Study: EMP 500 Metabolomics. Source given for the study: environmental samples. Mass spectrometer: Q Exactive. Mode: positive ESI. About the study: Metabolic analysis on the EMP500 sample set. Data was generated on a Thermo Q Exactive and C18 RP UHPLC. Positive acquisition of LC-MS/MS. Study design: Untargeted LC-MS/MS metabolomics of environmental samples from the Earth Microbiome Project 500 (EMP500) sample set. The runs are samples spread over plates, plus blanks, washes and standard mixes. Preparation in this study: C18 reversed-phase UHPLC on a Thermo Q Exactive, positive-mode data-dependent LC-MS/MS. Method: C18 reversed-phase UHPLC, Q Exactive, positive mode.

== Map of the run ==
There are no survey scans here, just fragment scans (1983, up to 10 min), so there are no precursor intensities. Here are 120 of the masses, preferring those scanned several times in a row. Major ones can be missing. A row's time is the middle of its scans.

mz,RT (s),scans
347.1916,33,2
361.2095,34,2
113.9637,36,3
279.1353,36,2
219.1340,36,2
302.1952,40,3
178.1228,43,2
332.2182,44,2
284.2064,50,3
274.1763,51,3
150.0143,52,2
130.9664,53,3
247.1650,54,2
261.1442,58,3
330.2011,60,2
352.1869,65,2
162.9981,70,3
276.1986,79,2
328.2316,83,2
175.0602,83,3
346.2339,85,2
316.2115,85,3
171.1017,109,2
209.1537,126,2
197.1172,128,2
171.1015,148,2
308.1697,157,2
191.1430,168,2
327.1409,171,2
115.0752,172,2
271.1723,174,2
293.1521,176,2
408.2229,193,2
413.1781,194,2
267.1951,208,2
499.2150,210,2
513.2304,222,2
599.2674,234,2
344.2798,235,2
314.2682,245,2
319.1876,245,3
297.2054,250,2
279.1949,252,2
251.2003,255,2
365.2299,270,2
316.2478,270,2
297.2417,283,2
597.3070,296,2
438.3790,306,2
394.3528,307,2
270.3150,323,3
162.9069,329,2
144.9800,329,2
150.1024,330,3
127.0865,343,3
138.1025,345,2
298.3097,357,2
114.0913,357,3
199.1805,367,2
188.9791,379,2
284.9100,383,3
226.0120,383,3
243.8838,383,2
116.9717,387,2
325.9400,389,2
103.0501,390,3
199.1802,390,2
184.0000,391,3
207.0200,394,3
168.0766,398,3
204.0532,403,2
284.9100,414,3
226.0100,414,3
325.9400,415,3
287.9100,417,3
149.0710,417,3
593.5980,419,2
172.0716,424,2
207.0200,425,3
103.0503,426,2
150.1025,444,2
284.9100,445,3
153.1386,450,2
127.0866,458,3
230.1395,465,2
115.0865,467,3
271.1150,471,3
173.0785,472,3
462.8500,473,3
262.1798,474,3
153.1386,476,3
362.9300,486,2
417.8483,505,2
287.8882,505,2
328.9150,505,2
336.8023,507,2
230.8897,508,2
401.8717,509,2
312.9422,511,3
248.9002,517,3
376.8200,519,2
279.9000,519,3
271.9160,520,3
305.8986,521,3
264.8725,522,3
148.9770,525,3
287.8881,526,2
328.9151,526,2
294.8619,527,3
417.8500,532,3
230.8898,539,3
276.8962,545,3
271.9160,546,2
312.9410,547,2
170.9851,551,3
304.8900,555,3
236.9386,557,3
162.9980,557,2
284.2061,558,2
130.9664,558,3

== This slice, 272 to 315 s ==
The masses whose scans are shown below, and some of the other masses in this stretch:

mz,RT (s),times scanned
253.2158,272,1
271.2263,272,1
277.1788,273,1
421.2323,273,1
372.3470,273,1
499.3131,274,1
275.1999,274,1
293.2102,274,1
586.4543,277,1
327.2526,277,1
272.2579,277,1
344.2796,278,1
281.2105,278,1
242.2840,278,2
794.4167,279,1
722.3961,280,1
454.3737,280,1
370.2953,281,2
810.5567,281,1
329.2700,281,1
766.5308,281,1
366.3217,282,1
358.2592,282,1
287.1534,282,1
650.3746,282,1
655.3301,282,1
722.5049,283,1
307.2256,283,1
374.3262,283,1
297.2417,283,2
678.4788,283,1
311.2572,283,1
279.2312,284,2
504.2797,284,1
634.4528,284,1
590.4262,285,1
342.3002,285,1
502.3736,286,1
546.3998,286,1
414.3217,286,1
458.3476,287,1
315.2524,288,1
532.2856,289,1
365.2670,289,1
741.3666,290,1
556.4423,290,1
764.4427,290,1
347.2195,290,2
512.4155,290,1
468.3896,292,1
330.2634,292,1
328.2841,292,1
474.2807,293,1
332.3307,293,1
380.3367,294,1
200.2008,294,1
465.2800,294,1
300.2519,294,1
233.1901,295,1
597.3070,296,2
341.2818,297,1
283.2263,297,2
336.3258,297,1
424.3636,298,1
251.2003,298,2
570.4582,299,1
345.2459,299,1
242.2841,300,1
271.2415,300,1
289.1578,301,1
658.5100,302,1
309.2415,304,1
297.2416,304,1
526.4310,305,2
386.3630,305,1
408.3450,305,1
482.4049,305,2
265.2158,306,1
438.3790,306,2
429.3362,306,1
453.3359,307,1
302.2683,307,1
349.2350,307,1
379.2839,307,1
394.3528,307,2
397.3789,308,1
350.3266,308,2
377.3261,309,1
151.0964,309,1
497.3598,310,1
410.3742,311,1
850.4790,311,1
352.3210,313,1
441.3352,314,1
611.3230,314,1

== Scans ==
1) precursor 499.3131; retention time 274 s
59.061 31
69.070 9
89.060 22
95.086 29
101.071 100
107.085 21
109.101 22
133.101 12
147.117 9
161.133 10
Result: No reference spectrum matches. Candidate ion formulas, none certain: C24H43N4O7+ 0.10. By mass alone: 161.133 C12H17+, 147.117 C11H15+, 133.101 C10H13+, 109.101 C8H13+, 107.085 C8H11+, 101.071 C4H9N2O+, 95.086 C7H11+, 89.060 C4H9O2+, 69.070 C5H9+, 59.061 C2H7N2+.

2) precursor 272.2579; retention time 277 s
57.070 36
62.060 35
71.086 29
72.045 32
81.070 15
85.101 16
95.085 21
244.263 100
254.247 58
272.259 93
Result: Ion formula C16H34NO2+; adduct and structure open. Estimated probability 1.00.
Assigned peaks:
m/z 57.070 C4H9+
m/z 62.060 C2H8NO+
m/z 71.086 C5H11+
m/z 72.045 C3H6NO+
m/z 81.070 C6H9+
m/z 85.101 C6H13+
m/z 95.085 C7H11+
m/z 244.263 C15H34NO+ (loss of CO)
m/z 254.247 C16H32NO+ (loss of H2O)
m/z 272.259 C16H34NO2+ (precursor)

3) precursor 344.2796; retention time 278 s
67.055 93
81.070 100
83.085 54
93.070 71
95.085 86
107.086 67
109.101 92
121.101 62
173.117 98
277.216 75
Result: Ion formula C19H38NO4+; adduct and structure open. Estimated probability 1.00.
Assigned peaks:
m/z 67.055 C5H7+
m/z 81.070 C6H9+
m/z 83.085 C6H11+
m/z 93.070 C7H9+
m/z 95.085 C7H11+
m/z 107.086 C8H11+
m/z 109.101 C8H13+
m/z 121.101 C9H13+
m/z 173.117 C9H17O3+
m/z 277.216 C18H29O2+

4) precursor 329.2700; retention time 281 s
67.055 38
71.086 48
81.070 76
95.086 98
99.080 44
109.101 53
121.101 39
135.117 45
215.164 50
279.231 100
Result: Ion C19H37O4+, likely [M+H]+ of C19H36O4; structure open. Estimated probability 0.83.
Assigned peaks:
m/z 67.055 C5H7+
m/z 71.086 C5H11+
m/z 81.070 C6H9+
m/z 95.086 C7H11+
m/z 99.080 C6H11O+
m/z 109.101 C8H13+
m/z 121.101 C9H13+
m/z 135.117 C10H15+
m/z 215.164 C12H23O3+
m/z 279.231 C18H31O2+

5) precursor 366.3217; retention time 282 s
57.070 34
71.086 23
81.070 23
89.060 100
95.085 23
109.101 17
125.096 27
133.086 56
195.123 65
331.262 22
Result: Ion C19H44NO5+, likely [M+NH4]+ of C19H40O5; structure open. Estimated probability 0.96.
Chance of each structure for C19H40O5 [M+NH4]+:
0.31 2-[2-[2-(2-undecoxyethoxy)ethoxy]ethoxy]ethanol, CCCCCCCCCCCOCCOCCOCCOCCO
0.69 other
Assigned peaks:
m/z 57.070 C4H9+
m/z 71.086 C5H11+
m/z 81.070 C6H9+
m/z 95.085 C7H11+
m/z 109.101 C8H13+
m/z 125.096 C8H13O+
m/z 195.123 C8H19O5+

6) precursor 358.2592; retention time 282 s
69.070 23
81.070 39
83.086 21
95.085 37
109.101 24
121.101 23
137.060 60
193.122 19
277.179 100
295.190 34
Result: Ion C19H36NO5+, likely [M+NH4]+ of C19H32O5; structure open. Estimated probability 0.95.
Chance of each structure for C19H32O5 [M+NH4]+:
0.34 COC(=O)CCCCCCCCCCC1(OC)OC(=O)C(C)=C1C
0.66 other
Assigned peaks:
m/z 69.070 C5H9+
m/z 81.070 C6H9+
m/z 83.086 C6H11+
m/z 95.085 C7H11+
m/z 109.101 C8H13+
m/z 121.101 C9H13+
m/z 137.060 C8H9O2+
m/z 193.122 C12H17O2+
m/z 277.179 C17H25O3+
m/z 295.190 C17H27O4+

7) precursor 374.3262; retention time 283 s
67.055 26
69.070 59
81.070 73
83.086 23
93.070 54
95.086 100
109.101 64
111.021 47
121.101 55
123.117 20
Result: Ion formula C21H44NO4+; adduct and structure open. Estimated probability 1.00.
Assigned peaks:
m/z 67.055 C5H7+
m/z 69.070 C5H9+
m/z 81.070 C6H9+
m/z 83.086 C6H11+
m/z 93.070 C7H9+
m/z 95.086 C7H11+
m/z 109.101 C8H13+
m/z 121.101 C9H13+
m/z 123.117 C9H15+

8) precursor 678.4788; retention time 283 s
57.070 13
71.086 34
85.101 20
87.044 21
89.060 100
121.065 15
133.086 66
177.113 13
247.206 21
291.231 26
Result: Tentatively CCCCCCCCCc1ccc(OCCOCCOCCOCCOCCOCCOCCOCCOCCOCCO)cc1 or a related isomer (C35H64O11, [M+NH4]+). Estimated probability 0.52.
Chance of each structure for C35H64O11 [M+NH4]+:
0.18 CCCCCCCCCc1ccc(OCCOCCOCCOCCOCCOCCOCCOCCOCCOCCO)cc1
0.14 CCCCCCC(C)(C)c1ccc(OCCOCCOCCOCCOCCOCCOCCOCCOCCOCCO)cc1
0.06 CC(C)CC(C)CC(C)c1ccc(OCCOCCOCCOCCOCCOCCOCCOCCOCCOCCO)cc1
0.62 other
Assigned peaks:
m/z 57.070 C4H9+
m/z 71.086 C5H11+
m/z 85.101 C6H13+
m/z 87.044 C4H7O2+
m/z 89.060 C4H9O2+
m/z 121.065 C8H9O+
m/z 133.086 C6H13O3+
m/z 177.113 C8H17O4+
m/z 247.206 C17H27O+
m/z 291.231 C19H31O2+

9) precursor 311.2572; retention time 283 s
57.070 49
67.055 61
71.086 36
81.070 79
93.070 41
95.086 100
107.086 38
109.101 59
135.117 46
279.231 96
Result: Ion formula C19H35O3+; adduct and structure open. Estimated probability 1.00.
Assigned peaks:
m/z 57.070 C4H9+
m/z 67.055 C5H7+
m/z 71.086 C5H11+
m/z 81.070 C6H9+
m/z 93.070 C7H9+
m/z 95.086 C7H11+
m/z 107.086 C8H11+
m/z 109.101 C8H13+
m/z 135.117 C10H15+
m/z 279.231 C18H31O2+ (loss of CH4O)

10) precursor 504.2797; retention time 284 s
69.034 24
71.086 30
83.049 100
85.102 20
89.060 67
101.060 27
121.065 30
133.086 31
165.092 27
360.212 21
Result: Ion C24H42NO10+, likely [M+NH4]+ of C24H38O10; structure open. This scan alone may not settle the call. Estimated probability 0.72.
Assigned peaks:
m/z 69.034 C4H5O+
m/z 71.086 C5H11+
m/z 83.049 C5H7O+
m/z 85.102 C6H13+
m/z 89.060 C4H9O2+
m/z 101.060 C5H9O2+
m/z 121.065 C8H9O+
m/z 133.086 C6H13O3+
m/z 165.092 C10H13O2+

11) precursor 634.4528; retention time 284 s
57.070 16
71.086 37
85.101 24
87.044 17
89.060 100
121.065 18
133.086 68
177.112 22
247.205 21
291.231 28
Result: Neutral formula C33H60O10 ([M+NH4]+); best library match Nonoxynol-9, SMILES CCCCCCCCCc1ccc(OCCOCCOCCOCCOCCOCCOCCOCCOCCO)cc1.
Assigned peaks:
m/z 57.070 C4H9+ from *CCCC
m/z 71.086 C5H11+ from *CCCCC
m/z 85.101 C6H13+ from *CCCCCC
m/z 87.044 C4H7O2+
m/z 89.060 C4H9O2+ from *CCOCCO
m/z 121.065 C8H9O+
m/z 133.086 C6H13O3+ from *CCOCCOCCO
m/z 177.112 C8H17O4+ from *CCOCCOCCOCCO
m/z 247.205 C17H27O+ from *CCOc1ccc(CCCCCCCCC)cc1
m/z 291.231 C19H31O2+ from *CCOCCOc1ccc(CCCCCCCCC)cc1

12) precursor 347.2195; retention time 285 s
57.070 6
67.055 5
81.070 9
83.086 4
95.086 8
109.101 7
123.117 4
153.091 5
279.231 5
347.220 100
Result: Best ion formula, uncertain: C19H32NaO4+. Estimated probability 0.54.
Assigned peaks:
m/z 57.070 C4H9+
m/z 67.055 C5H7+
m/z 81.070 C6H9+
m/z 83.086 C6H11+
m/z 95.086 C7H11+
m/z 109.101 C8H13+
m/z 123.117 C9H15+
m/z 153.091 C9H13O2+
m/z 279.231 C18H31O2+ (loss of CHNaO2)
m/z 347.220 C19H32NaO4+ (precursor)

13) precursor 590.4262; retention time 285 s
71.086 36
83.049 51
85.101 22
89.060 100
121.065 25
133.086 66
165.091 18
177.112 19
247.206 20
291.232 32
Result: Tentatively CCCCCCCCCc1ccc(OCCOCCOCCOCCOCCOCCOCCOCCO)cc1 or a related isomer (C31H56O9, [M+NH4]+). Estimated probability 0.52.
Chance of each structure for C31H56O9 [M+NH4]+:
0.30 CCCCCCCCCc1ccc(OCCOCCOCCOCCOCCOCCOCCOCCO)cc1
0.20 CCCCCCC(C)(C)c1ccc(OCCOCCOCCOCCOCCOCCOCCOCCO)cc1
0.50 other
Assigned peaks:
m/z 71.086 C5H11+
m/z 83.049 C5H7O+
m/z 85.101 C6H13+
m/z 121.065 C8H9O+
m/z 165.091 C10H13O2+
m/z 247.206 C17H27O+
m/z 291.232 C19H31O2+

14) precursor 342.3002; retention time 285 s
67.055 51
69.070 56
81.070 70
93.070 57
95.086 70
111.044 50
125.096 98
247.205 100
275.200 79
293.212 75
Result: Ion C20H40NO3+, likely [M+NH4]+ of C20H36O3; structure open. Estimated probability 0.83.
Assigned peaks:
m/z 67.055 C5H7+
m/z 69.070 C5H9+
m/z 81.070 C6H9+
m/z 93.070 C7H9+
m/z 95.086 C7H11+
m/z 111.044 C6H7O2+
m/z 125.096 C8H13O+
m/z 247.205 C17H27O+

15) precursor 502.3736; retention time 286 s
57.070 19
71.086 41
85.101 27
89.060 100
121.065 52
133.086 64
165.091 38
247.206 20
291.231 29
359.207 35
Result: Ion C27H52NO7+, likely [M+NH4]+ of C27H48O7; structure open. Estimated probability 0.99.
Chance of each structure for C27H48O7 [M+NH4]+:
0.21 CCCCCCC(C)(C)c1ccc(OCCOCCOCCOCCOCCOCCO)cc1
0.14 CCCCCCCCCc1ccc(OCCOCCOCCOCCOCCOCCO)cc1
0.65 other
Assigned peaks:
m/z 57.070 C4H9+
m/z 71.086 C5H11+
m/z 85.101 C6H13+
m/z 121.065 C8H9O+
m/z 165.091 C10H13O2+
m/z 247.206 C17H27O+
m/z 359.207 C18H31O7+

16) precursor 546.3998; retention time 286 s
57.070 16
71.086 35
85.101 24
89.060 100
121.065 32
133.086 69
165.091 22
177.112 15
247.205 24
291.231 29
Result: Tentatively CCCCCCCCCc1ccc(OCCOCCOCCOCCOCCOCCOCCO)cc1 or a related isomer (C29H52O8, [M+NH4]+). Estimated probability 0.52.
Chance of each structure for C29H52O8 [M+NH4]+:
0.22 CCCCCCCCCc1ccc(OCCOCCOCCOCCOCCOCCOCCO)cc1
0.18 CCCCCCC(C)(C)c1ccc(OCCOCCOCCOCCOCCOCCOCCO)cc1
0.60 other
Assigned peaks:
m/z 57.070 C4H9+
m/z 71.086 C5H11+
m/z 85.101 C6H13+
m/z 121.065 C8H9O+
m/z 165.091 C10H13O2+
m/z 247.205 C17H27O+
m/z 291.231 C19H31O2+

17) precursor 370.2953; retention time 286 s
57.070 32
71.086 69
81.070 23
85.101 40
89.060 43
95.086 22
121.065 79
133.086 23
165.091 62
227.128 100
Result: Ion formula C21H40NO4+; adduct and structure open. Estimated probability 1.00.
Assigned peaks:
m/z 57.070 C4H9+
m/z 71.086 C5H11+
m/z 81.070 C6H9+
m/z 85.101 C6H13+
m/z 95.086 C7H11+
m/z 121.065 C8H9O+
m/z 165.091 C10H13O2+
m/z 227.128 C12H19O4+

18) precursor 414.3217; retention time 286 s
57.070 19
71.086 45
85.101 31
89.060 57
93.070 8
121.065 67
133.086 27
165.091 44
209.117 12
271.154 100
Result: Tentatively nonoxynol 4, CCCCCCCCCc1ccc(OCCOCCOCCOCCO)cc1 or a related isomer (C23H40O5, [M+NH4]+). Estimated probability 0.51.
Assigned peaks:
m/z 57.070 C4H9+
m/z 71.086 C5H11+
m/z 85.101 C6H13+
m/z 93.070 C7H9+
m/z 121.065 C8H9O+
m/z 165.091 C10H13O2+
m/z 209.117 C12H17O3+
m/z 271.154 C14H23O5+

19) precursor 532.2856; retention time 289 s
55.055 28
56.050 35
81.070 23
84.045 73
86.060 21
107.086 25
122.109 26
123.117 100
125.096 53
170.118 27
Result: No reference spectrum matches. Candidate ion formulas, none certain: C36H38NO3+ 0.15. By mass alone: 123.117 C9H15+, 107.086 C8H11+, 86.060 C4H8NO+, 84.045 C4H6NO+, 81.070 C6H9+, 56.050 C3H6N+, 55.055 C4H7+.

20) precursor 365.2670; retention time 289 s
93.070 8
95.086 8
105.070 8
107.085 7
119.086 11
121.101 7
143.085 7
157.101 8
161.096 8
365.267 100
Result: Ion C22H37O4+, likely [M+H]+ of C22H36O4; structure open. Estimated probability 0.76.
Assigned peaks:
m/z 93.070 C7H9+
m/z 95.086 C7H11+
m/z 105.070 C8H9+
m/z 107.085 C8H11+
m/z 119.086 C9H11+
m/z 121.101 C9H13+
m/z 143.085 C11H11+
m/z 157.101 C12H13+
m/z 161.096 C11H13O+
m/z 365.267 C22H37O4+ (precursor)

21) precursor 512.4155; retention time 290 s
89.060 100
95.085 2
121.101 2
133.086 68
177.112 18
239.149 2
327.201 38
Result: Ion C26H58NO8+, likely [M+NH4]+ of C26H54O8; structure open. Estimated probability 0.96.
Assigned peaks:
m/z 89.060 C4H9O2+
m/z 133.086 C6H13O3+
m/z 177.112 C8H17O4+
m/z 327.201 C14H31O8+

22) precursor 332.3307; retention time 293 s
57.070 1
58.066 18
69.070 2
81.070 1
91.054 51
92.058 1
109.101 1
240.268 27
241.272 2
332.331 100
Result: Ion formula C23H42N+; adduct and structure open. Estimated probability 1.00. Likely class: Benzene and substituted derivatives.
Assigned peaks:
m/z 58.066 C3H8N+
m/z 91.054 C7H7+
m/z 240.268 C16H34N+ (loss of C7H8)
m/z 332.331 C23H42N+ (precursor)

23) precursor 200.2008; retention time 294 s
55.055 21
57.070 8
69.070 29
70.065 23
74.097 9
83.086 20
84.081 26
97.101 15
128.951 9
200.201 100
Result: Ion C12H26NO+, likely [M+H]+ of C12H25NO; structure open. Estimated probability 0.85.
Assigned peaks:
m/z 55.055 C4H7+
m/z 57.070 C4H9+
m/z 69.070 C5H9+
m/z 70.065 C4H8N+
m/z 74.097 C4H12N+
m/z 83.086 C6H11+
m/z 84.081 C5H10N+
m/z 97.101 C7H13+
m/z 200.201 C12H26NO+ (precursor)

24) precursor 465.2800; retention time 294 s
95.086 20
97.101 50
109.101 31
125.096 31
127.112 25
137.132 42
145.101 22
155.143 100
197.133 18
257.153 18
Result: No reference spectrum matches. Candidate ion formulas, none certain: C21H41N2O9+ 0.31; C33H37O2+ 0.12. By mass alone: 155.143 C10H19O+, 145.101 C11H13+, 137.132 C10H17+, 125.096 C8H13O+, 109.101 C8H13+, 97.101 C7H13+, 95.086 C7H11+.

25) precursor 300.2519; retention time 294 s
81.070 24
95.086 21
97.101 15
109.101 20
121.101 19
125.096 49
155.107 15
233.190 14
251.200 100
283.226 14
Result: Tentatively the lipid FA 16:2;O methyl ester (C17H30O3, [M+NH4]+). Estimated probability 0.68.
Assigned peaks:
m/z 81.070 C6H9+
m/z 95.086 C7H11+
m/z 97.101 C7H13+
m/z 109.101 C8H13+
m/z 121.101 C9H13+
m/z 125.096 C8H13O+
m/z 155.107 C9H15O2+
m/z 233.190 C16H25O+
m/z 251.200 C16H27O2+
m/z 283.226 C17H31O3+ (loss of NH3)

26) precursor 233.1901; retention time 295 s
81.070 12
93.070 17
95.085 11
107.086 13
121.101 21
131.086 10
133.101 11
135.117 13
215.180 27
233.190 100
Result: Ion formula C16H25O+; adduct and structure open. Estimated probability 1.00.
Assigned peaks:
m/z 81.070 C6H9+
m/z 93.070 C7H9+
m/z 95.085 C7H11+
m/z 107.086 C8H11+
m/z 121.101 C9H13+
m/z 131.086 C10H11+
m/z 133.101 C10H13+
m/z 135.117 C10H15+ (loss of C6H10O)
m/z 215.180 C16H23+ (loss of H2O)
m/z 233.190 C16H25O+ (precursor)

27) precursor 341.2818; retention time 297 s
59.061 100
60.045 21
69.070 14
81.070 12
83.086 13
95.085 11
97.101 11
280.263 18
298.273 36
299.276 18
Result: Best ion formula, uncertain: C24H37O+. This scan alone may not settle the call. Some main peaks are unassigned, so the spectrum may be mixed.

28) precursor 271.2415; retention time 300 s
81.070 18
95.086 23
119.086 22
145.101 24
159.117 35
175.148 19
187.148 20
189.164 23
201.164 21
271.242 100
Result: Ion formula C20H31+; adduct and structure open. Estimated probability 1.00.
Assigned peaks:
m/z 81.070 C6H9+
m/z 95.086 C7H11+
m/z 119.086 C9H11+
m/z 145.101 C11H13+
m/z 159.117 C12H15+
m/z 175.148 C13H19+ (loss of C7H12)
m/z 187.148 C14H19+ (loss of C6H12)
m/z 189.164 C14H21+ (loss of C6H10)
m/z 201.164 C15H21+ (loss of C5H10)
m/z 271.242 C20H31+ (precursor)

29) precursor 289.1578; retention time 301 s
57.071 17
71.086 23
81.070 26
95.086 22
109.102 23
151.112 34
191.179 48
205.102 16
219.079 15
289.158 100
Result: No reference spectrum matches. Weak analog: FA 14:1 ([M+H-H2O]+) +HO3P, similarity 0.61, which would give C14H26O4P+. No confident formula. By mass alone: 151.112 C10H15O+, 109.102 C8H13+, 95.086 C7H11+, 81.070 C6H9+, 71.086 C5H11+, 57.071 C4H9+.

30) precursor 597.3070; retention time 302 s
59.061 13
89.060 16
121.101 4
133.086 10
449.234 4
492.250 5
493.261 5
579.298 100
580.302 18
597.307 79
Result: Best ion formula, uncertain: C35H41N4O5+. Estimated probability 0.78.
Chance of each structure for C35H40N4O5 [M+H]+:
0.16 CCC1=C(CO)c2cc3nc(c(C)c4[nH]c(c5c6[nH]c(cc1n2)c(CC)c6C(O)=C5)C(CCC(=O)O)C4C)C(C)=C3C(C)O
0.10 CCC1=C(CO)c2cc3[nH]c(c(C)c4nc(c5c6[nH]c(cc1n2)c(CC)c6C(O)=C5)C(CCC(=O)O)C4C)c(C)c3C(C)O
0.06 C#CC1C2=Cc3[nH]c(c(CC)c3C)C=c3[nH]c4c(c3C)C(O)C(C(=O)OC)C=4C3NC(=CC(=C1C)N2)C(C)C3CCC(=O)O
0.05 C=Cc1c(C)c2cc3nc(c4c5nc(cc6[nH]c(cc1[nH]2)c(C)c6CC)C(C)C5C(=O)C4C(=O)OC)C(CCC(O)O)C3C
0.63 other
Assigned peaks:
m/z 59.061 C2H7N2+
m/z 492.250 C28H34N3O5+
m/z 493.261 C31H33N4O2+
m/z 579.298 C35H39N4O4+ (loss of H2O)
m/z 597.307 C35H41N4O5+ (precursor)

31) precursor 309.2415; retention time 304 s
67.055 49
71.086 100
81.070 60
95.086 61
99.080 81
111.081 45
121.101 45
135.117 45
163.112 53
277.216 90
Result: Ion formula C19H33O3+; adduct and structure open. Estimated probability 1.00.
Assigned peaks:
m/z 67.055 C5H7+
m/z 71.086 C5H11+
m/z 81.070 C6H9+
m/z 95.086 C7H11+
m/z 99.080 C6H11O+
m/z 111.081 C7H11O+
m/z 121.101 C9H13+
m/z 135.117 C10H15+
m/z 163.112 C11H15O+
m/z 277.216 C18H29O2+ (loss of CH4O)

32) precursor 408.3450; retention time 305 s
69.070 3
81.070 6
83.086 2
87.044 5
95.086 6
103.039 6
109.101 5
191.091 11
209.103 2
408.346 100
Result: Ion formula C23H47NNaO3+; adduct and structure open. This ion alone may not settle the call. Estimated probability 0.97.
Assigned peaks:
m/z 69.070 C5H9+
m/z 81.070 C6H9+
m/z 83.086 C6H11+
m/z 87.044 C4H7O2+
m/z 95.086 C7H11+
m/z 103.039 C4H7O3+
m/z 109.101 C8H13+
m/z 408.346 C23H47NNaO3+ (precursor)

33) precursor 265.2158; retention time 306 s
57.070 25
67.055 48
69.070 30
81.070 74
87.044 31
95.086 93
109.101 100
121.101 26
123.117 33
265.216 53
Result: Ion formula C17H29O2+; adduct and structure open. Estimated probability 1.00.
Assigned peaks:
m/z 57.070 C4H9+
m/z 67.055 C5H7+
m/z 69.070 C5H9+
m/z 81.070 C6H9+
m/z 87.044 C4H7O2+
m/z 95.086 C7H11+
m/z 109.101 C8H13+
m/z 121.101 C9H13+
m/z 123.117 C9H15+
m/z 265.216 C17H29O2+ (precursor)

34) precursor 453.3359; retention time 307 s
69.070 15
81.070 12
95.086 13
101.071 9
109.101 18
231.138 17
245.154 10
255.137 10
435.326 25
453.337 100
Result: Ion formula C30H45O3+; adduct and structure open. Estimated probability 0.99.
Assigned peaks:
m/z 69.070 C5H9+
m/z 81.070 C6H9+
m/z 95.086 C7H11+
m/z 109.101 C8H13+
m/z 231.138 C15H19O2+
m/z 245.154 C16H21O2+
m/z 255.137 C17H19O2+
m/z 435.326 C30H43O2+ (loss of H2O)
m/z 453.337 C30H45O3+ (precursor)

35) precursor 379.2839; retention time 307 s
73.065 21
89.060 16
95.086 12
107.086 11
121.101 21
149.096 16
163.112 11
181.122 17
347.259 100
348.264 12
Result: Ion formula C23H39O4+; adduct and structure open. Estimated probability 0.99.
Assigned peaks:
m/z 73.065 C4H9O+
m/z 95.086 C7H11+
m/z 107.086 C8H11+
m/z 121.101 C9H13+
m/z 149.096 C10H13O+
m/z 163.112 C11H15O+
m/z 181.122 C11H17O2+
m/z 347.259 C22H35O3+ (loss of CH4O)

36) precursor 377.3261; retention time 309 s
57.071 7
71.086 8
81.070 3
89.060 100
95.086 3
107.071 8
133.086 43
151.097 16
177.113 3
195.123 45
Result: Tentatively 2-[2-[2-(2-tridecoxyethoxy)ethoxy]ethoxy]ethanol, CCCCCCCCCCCCCOCCOCCOCCOCCO or a related isomer (C21H44O5, [M+H]+). Estimated probability 0.61. Likely class: Organooxygen compounds.
Assigned peaks:
m/z 57.071 C4H9+
m/z 71.086 C5H11+
m/z 107.071 C4H11O3+
m/z 151.097 C6H15O4+
m/z 195.123 C8H19O5+

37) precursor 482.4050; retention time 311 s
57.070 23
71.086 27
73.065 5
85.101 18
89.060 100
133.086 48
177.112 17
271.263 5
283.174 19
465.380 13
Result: Ion C25H56NO7+, likely [M+NH4]+ of C25H52O7; structure open. Estimated probability 0.99. Likely class: Organooxygen compounds.
Assigned peaks:
m/z 57.070 C4H9+
m/z 71.086 C5H11+
m/z 73.065 C4H9O+
m/z 85.101 C6H13+
m/z 283.174 C12H27O7+
m/z 465.380 C25H53O7+ (loss of NH3)

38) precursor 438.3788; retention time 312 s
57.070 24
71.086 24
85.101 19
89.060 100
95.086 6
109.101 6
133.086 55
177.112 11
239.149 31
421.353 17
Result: Ion C23H52NO6+, likely [M+NH4]+ of C23H48O6; structure open. Estimated probability 0.98. Likely class: Organooxygen compounds.
Assigned peaks:
m/z 57.070 C4H9+
m/z 71.086 C5H11+
m/z 85.101 C6H13+
m/z 95.086 C7H11+
m/z 109.101 C8H13+
m/z 239.149 C10H23O6+
m/z 421.353 C23H49O6+ (loss of NH3)

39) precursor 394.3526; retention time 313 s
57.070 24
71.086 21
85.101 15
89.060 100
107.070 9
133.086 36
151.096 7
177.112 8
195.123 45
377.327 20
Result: Elutes with scan 36, and the two masses fit one molecule, C21H44O5, as [M+H]+ there and [M+NH4]+ here. So this ion is probably C21H48NO5+.
Assigned peaks:
m/z 57.070 C4H9+
m/z 71.086 C5H11+
m/z 85.101 C6H13+
m/z 107.070 C4H11O3+
m/z 151.096 C6H15O4+
m/z 195.123 C8H19O5+
m/z 377.327 C21H45O5+ (loss of NH3)

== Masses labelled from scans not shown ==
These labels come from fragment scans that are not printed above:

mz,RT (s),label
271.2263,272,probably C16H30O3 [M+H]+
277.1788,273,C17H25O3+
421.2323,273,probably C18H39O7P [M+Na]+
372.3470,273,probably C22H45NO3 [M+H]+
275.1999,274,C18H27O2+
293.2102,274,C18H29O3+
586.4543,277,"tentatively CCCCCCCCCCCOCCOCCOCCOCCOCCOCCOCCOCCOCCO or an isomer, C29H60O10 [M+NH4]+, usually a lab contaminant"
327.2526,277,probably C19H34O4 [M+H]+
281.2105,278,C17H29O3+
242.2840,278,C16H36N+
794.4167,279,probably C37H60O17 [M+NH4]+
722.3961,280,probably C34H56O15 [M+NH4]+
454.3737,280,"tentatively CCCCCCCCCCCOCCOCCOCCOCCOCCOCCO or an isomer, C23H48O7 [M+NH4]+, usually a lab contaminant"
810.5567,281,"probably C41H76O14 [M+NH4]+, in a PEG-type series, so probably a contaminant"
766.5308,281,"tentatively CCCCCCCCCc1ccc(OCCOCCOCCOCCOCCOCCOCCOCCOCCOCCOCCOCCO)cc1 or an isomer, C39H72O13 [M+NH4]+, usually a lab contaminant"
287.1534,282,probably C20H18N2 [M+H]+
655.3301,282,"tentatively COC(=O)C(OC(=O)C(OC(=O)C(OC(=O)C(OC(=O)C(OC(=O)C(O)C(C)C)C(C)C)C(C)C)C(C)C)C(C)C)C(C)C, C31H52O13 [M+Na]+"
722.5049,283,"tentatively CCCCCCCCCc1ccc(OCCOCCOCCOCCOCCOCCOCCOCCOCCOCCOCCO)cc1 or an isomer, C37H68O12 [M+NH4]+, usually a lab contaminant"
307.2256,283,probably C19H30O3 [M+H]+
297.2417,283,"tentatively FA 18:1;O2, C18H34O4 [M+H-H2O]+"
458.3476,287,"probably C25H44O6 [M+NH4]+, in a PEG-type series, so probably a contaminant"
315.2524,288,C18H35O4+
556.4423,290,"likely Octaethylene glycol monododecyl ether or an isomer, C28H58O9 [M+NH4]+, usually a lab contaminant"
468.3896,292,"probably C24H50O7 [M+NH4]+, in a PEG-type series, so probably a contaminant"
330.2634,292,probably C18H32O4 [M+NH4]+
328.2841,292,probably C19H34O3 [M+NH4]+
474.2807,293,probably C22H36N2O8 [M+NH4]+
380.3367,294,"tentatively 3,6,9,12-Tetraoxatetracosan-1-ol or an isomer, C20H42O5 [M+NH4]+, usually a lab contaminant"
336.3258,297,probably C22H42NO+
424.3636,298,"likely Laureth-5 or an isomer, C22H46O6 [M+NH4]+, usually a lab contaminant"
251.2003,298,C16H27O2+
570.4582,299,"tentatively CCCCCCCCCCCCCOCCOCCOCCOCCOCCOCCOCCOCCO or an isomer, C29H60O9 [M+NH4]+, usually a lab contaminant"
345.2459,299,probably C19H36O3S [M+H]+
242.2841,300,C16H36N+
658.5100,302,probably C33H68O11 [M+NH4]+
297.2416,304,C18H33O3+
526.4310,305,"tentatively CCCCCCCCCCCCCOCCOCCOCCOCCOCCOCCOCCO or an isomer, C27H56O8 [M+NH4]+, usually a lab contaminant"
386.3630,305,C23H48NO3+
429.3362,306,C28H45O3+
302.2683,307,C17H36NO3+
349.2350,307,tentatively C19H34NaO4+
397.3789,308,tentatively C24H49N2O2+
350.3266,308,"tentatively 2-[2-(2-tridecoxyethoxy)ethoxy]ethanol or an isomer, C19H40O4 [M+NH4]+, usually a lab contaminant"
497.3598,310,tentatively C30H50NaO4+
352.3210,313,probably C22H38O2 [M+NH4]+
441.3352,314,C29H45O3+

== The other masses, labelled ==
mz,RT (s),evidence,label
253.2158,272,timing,probably [M+H-H2O]+ of the molecule that gives 271.2263 (C16H30O3)
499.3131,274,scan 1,unknown
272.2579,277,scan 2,C16H34NO2+
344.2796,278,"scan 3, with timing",probably [M+NH4]+ of the molecule that gives 327.2526 (C19H34O4)
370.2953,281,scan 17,"C21H40NO4+, in a PEG-type series, so probably a contaminant"
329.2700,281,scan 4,probably C19H36O4 [M+H]+
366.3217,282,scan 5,"probably C19H40O5 [M+NH4]+, in a PEG-type series, so probably a contaminant"
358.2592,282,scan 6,probably C19H32O5 [M+NH4]+
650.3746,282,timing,probably [M+NH4]+ of the molecule that gives 655.3301 (C31H52O13)
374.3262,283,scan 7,C21H44NO4+
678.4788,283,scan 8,"tentatively CCCCCCCCCc1ccc(OCCOCCOCCOCCOCCOCCOCCOCCOCCOCCO)cc1 or an isomer, C35H64O11 [M+NH4]+, usually a lab contaminant"
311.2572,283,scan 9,C19H35O3+
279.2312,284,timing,probably [M+H-2H2O]+ of the molecule that gives 297.2417 (tentatively FA 18:1;O2)
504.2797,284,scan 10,probably C24H38O10 [M+NH4]+
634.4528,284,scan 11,"putatively Nonoxynol-9, C33H60O10 [M+NH4]+, usually a lab contaminant"
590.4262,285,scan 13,"tentatively CCCCCCCCCc1ccc(OCCOCCOCCOCCOCCOCCOCCOCCO)cc1 or an isomer, C31H56O9 [M+NH4]+, usually a lab contaminant"
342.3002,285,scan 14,probably C20H36O3 [M+NH4]+
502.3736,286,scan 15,"probably C27H48O7 [M+NH4]+, in a PEG-type series, so probably a contaminant"
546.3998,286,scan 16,"tentatively CCCCCCCCCc1ccc(OCCOCCOCCOCCOCCOCCOCCO)cc1 or an isomer, C29H52O8 [M+NH4]+, usually a lab contaminant"
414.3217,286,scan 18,"tentatively nonoxynol 4 or an isomer, C23H40O5 [M+NH4]+, usually a lab contaminant"
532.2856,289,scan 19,unknown
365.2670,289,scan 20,probably C22H36O4 [M+H]+
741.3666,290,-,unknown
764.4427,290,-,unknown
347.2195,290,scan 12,tentatively C19H32NaO4+
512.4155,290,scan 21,"probably C26H54O8 [M+NH4]+, in a PEG-type series, so probably a contaminant"
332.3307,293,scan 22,C23H42N+
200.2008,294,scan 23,probably C12H25NO [M+H]+
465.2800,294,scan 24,unknown
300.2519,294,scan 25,"tentatively FA 16:2;O methyl ester, C17H30O3 [M+NH4]+"
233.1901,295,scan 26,C16H25O+
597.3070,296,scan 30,tentatively C35H41N4O5+
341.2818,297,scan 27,tentatively C24H37O+ (the spectrum may be mixed)
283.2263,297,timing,probably [M+H]+ of the molecule that gives 300.2519 (tentatively FA 16:2;O methyl ester)
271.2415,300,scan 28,C20H31+
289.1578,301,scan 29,unknown
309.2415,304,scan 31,C19H33O3+
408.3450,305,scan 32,probably C23H47NNaO3+
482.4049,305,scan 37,"probably C25H52O7 [M+NH4]+, in a PEG-type series, so probably a contaminant"
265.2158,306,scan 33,C17H29O2+
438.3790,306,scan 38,"probably C23H48O6 [M+NH4]+, in a PEG-type series, so probably a contaminant"
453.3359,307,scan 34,C30H45O3+
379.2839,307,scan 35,C23H39O4+
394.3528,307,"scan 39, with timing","probably [M+NH4]+ of the molecule that gives 377.3261 (C21H44O5), usually a lab contaminant"
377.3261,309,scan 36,"tentatively 2-[2-[2-(2-tridecoxyethoxy)ethoxy]ethoxy]ethanol or an isomer, C21H44O5 [M+H]+, usually a lab contaminant"
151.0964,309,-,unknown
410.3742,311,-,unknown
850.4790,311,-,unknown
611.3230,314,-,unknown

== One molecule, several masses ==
- At 272 s, 2 masses probably come from one molecule, C16H30O3: 271.2263 [M+H]+ and 253.2158 [M+H-H2O]+.
- At 277 s, 2 masses probably come from one molecule, C19H34O4: 327.2526 [M+H]+ and 344.2796 [M+NH4]+.
- At 282 s, 2 masses probably come from one molecule, tentatively COC(=O)C(OC(=O)C(OC(=O)C(OC(=O)C(OC(=O)C(OC(=O)C(O)C(C)C)C(C)C)C(C)C)C(C)C)C(C)C)C(C)C (C31H52O13): 655.3301 [M+Na]+ and 650.3746 [M+NH4]+.
- At 283 s, 2 masses probably come from one molecule, tentatively FA 18:1;O2 (C18H34O4): 297.2417 [M+H-H2O]+ and 279.2312 [M+H-2H2O]+.
- At 294 s, 2 masses probably come from one molecule, tentatively FA 16:2;O methyl ester (C17H30O3): 300.2519 [M+NH4]+ and 283.2263 [M+H]+.
- At 309 s, 2 masses probably come from one molecule, tentatively 2-[2-[2-(2-tridecoxyethoxy)ethoxy]ethoxy]ethanol or an isomer (C21H44O5), usually a lab contaminant: 377.3261 [M+H]+ and 394.3528 [M+NH4]+.